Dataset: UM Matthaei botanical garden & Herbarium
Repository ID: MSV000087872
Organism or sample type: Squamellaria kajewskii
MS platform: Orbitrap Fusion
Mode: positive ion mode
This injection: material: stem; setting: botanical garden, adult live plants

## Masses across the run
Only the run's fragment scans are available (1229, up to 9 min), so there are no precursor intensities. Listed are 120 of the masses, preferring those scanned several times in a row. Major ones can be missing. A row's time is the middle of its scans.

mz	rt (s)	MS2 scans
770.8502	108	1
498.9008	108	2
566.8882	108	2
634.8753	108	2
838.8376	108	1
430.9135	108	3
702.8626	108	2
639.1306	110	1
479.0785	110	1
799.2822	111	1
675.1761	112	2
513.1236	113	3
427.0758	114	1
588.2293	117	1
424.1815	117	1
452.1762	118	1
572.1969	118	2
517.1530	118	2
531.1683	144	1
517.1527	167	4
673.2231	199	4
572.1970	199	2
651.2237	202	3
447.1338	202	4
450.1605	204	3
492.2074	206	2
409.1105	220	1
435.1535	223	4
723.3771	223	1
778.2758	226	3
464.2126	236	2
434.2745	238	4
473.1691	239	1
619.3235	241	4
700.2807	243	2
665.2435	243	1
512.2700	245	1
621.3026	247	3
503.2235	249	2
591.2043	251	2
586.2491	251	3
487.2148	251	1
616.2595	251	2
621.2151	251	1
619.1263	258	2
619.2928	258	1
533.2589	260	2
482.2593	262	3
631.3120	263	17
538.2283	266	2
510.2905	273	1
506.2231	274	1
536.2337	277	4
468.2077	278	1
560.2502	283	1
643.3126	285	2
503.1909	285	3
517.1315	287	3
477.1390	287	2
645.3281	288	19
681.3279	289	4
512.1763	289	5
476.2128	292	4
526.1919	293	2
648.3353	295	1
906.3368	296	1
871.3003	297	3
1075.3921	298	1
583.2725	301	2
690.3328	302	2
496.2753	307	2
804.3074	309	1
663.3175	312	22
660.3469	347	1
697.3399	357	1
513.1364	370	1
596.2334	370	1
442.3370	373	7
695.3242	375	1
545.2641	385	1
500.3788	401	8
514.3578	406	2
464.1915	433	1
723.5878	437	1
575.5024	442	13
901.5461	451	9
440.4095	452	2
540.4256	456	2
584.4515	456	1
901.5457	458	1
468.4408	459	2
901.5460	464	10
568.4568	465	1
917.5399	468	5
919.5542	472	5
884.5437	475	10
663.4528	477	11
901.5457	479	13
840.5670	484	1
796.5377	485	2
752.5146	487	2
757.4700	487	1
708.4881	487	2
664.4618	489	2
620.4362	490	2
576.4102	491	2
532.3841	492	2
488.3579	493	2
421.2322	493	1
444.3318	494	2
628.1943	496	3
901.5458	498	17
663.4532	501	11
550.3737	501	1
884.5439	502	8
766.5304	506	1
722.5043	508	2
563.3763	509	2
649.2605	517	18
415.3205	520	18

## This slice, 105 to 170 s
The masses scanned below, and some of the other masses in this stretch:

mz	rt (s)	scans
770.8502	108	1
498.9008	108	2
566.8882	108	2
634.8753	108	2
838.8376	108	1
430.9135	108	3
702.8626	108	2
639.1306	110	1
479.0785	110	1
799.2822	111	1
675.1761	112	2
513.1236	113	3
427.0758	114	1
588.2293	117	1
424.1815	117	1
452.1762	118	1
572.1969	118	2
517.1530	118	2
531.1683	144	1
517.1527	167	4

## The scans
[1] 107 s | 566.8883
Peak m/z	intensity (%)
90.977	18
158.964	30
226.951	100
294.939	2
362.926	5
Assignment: Likely salt cluster ion. (p = 0.80)

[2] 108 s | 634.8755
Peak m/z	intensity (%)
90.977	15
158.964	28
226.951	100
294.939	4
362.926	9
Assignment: Likely salt cluster ion. (p = 0.80)

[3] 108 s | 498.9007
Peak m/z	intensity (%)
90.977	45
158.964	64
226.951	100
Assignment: Likely salt cluster ion. (p = 0.96)

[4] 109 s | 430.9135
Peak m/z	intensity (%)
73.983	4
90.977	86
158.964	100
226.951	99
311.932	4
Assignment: Likely salt cluster ion. (p = 0.80)

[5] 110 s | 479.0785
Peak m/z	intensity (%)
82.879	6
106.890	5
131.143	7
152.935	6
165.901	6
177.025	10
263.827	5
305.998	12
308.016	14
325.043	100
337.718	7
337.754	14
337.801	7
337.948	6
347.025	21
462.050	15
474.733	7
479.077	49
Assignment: Formula candidates: C17H23N2O10S2+ 0.55. If C17H23N2O10S2+: fragments: 462.050 C17H20NO10S2+, 347.025 C13H15O7S2+. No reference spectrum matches.

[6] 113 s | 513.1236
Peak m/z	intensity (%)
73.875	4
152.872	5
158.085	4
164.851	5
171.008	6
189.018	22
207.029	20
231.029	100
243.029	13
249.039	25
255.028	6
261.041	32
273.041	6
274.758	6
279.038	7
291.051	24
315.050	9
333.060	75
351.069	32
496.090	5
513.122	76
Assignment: Mass differences fit C6H10O5 to 351.069, C6H12O6 to 333.060, C12H20O10 to 189.018. No confident formula. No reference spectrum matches.

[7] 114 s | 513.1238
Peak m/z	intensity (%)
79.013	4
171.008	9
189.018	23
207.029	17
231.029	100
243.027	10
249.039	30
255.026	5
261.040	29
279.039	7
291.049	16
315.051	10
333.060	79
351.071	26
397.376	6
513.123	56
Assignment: Mass differences fit C6H10O5 to 351.071, C6H12O6 to 333.060, C12H20O10 to 189.018. Formula candidates: C16H26N4O13P+ 0.24. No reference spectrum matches.

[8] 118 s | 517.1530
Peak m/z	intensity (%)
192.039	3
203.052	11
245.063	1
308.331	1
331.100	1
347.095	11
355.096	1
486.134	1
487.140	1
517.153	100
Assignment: Ion C20H30NaO14+, likely [M+Na]+ of C20H30O14; structure open. (p = 0.97).
Peak assignments:
- 517.153 precursor
- 486.134 C19H27NaO13+•
- 347.095 C12H20NaO10+
- 331.100 C12H20NaO9+
- 245.063 C8H14NaO7+
- 203.052 C6H12NaO6+
- 192.039 C8H9NaO4+•

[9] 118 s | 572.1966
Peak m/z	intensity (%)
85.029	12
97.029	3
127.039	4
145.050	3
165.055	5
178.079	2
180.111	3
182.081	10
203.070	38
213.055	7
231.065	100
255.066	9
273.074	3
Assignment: Ion C25H34NO14+, likely [M+NH4]+ of C25H30O14; structure open. (p = 0.91).
Peak assignments:
- 255.066 C15H11O4+
- 231.065 C13H11O4+
- 213.055 C13H9O3+
- 203.070 C12H11O3+
- 182.081 C9H12NO3+
- 165.055 C9H9O3+
- 85.029 C4H5O2+

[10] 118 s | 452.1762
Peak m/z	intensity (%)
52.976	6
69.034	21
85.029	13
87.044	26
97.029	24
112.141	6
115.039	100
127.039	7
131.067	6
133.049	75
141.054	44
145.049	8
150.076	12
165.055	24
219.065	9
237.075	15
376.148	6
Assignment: [M+NH4]+ of C18H26O12; a weak lead is COc1cc(OC2OC(COC3OCC(O)(CO)C3O)C(O)C(O)C2O)ccc1O or something close to it. (p = 0.52).
Possible structures for C18H26O12 [M+NH4]+ (probability):
- COc1cc(OC2OC(COC3OCC(O)(CO)C3O)C(O)C(O)C2O)ccc1O: 0.32
- COc1cc(OC2OC(CO)C(O)C(O)C2OC2OCC(O)(CO)C2O)ccc1O: 0.05
- other: 0.63
Peak assignments:
- 237.075 C12H13O5+
- 219.065 C12H11O4+
- 165.055 C9H9O3+
- 150.076 C5H12NO4+
- 145.049 C6H9O4+
- 141.054 C7H9O3+
- 133.049 C5H9O4+
- 127.039 C6H7O3+
- 115.039 C5H7O3+
- 97.029 C5H5O2+
- 87.044 C4H7O2+
- 85.029 C4H5O2+
- 69.034 C4H5O+

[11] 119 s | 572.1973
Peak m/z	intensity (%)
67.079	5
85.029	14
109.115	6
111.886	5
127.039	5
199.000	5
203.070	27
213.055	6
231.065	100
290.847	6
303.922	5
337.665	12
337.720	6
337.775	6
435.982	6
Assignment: Formula candidates: C25H34NO14+ 0.51. Top candidate: [M+NH4]+ of C25H30O14. If C25H34NO14+: fragment formulas: 231.065 C13H11O4+, 213.055 C13H9O3+, 203.070 C12H11O3+, 127.039 C6H7O3+, 85.029 C4H5O2+. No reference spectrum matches.

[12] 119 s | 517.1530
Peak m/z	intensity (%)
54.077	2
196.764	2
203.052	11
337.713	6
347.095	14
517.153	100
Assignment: Composition C20H30NaO14+; not identified further. (p = 0.96).
Peak assignments:
- 517.153 precursor
- 347.095 C12H20NaO10+
- 203.052 C6H12NaO6+

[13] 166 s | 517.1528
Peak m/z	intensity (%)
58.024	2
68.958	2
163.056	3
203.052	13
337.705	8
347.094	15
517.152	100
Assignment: Ion formula probably C20H30NaO14+. (p = 0.87).
Possible structures for C20H30O14 [M+Na]+ (probability):
- COc1cc(OC2OC(COC3OC(CO)C(O)C(O)C3O)C(O)C(O)C2O)cc(OC)c1O: 0.20
- OCC1OC(O)C(O)C(O)C1OC1OC(CO)C(OCCOc2cc(O)cc(O)c2)C(O)C1O: 0.04
- other: 0.76
Peak assignments:
- 517.152 precursor
- 347.094 C12H20NaO10+
- 203.052 C6H12NaO6+

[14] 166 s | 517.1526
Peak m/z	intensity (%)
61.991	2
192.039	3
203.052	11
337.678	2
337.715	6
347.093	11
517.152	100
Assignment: Ion formula probably C20H30NaO14+. This scan alone may not settle the call.

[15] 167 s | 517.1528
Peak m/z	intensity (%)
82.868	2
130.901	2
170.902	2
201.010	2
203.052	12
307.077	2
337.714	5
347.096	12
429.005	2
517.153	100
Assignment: Ion formula probably C20H30NaO14+. This scan alone may not settle the call. (p = 0.86).
Possible structures for C20H30O14 [M+Na]+ (probability):
- COc1cc(OC2OC(COC3OC(CO)C(O)C(O)C3O)C(O)C(O)C2O)cc(OC)c1O: 0.16
- OCC1OC(O)C(O)C(O)C1OC1OC(CO)C(OCCOc2cc(O)cc(O)c2)C(O)C1O: 0.03
- other: 0.81
Peak assignments:
- 517.153 precursor
- 347.096 C12H20NaO10+
- 203.052 C6H12NaO6+

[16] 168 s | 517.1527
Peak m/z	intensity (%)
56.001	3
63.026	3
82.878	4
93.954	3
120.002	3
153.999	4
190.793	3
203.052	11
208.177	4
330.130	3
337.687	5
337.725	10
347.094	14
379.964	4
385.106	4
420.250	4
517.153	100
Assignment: Ion formula probably C20H30NaO14+.

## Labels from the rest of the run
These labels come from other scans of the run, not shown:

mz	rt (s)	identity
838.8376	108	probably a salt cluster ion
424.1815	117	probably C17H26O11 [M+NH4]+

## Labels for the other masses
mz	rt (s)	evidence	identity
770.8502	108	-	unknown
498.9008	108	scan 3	probably a salt cluster ion
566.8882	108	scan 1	probably a salt cluster ion
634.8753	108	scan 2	probably a salt cluster ion
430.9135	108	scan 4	probably a salt cluster ion
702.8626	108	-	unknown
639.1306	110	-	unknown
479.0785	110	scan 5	unknown
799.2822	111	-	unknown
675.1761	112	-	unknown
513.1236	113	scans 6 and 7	unknown
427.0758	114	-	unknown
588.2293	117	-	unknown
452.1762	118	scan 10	tentatively COc1cc(OC2OC(COC3OCC(O)(CO)C3O)C(O)C(O)C2O)ccc1O or an isomer, C18H26O12 [M+NH4]+
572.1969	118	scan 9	probably C25H30O14 [M+NH4]+
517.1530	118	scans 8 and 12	probably C20H30O14 [M+Na]+
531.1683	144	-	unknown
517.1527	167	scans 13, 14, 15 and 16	tentatively C20H30NaO14+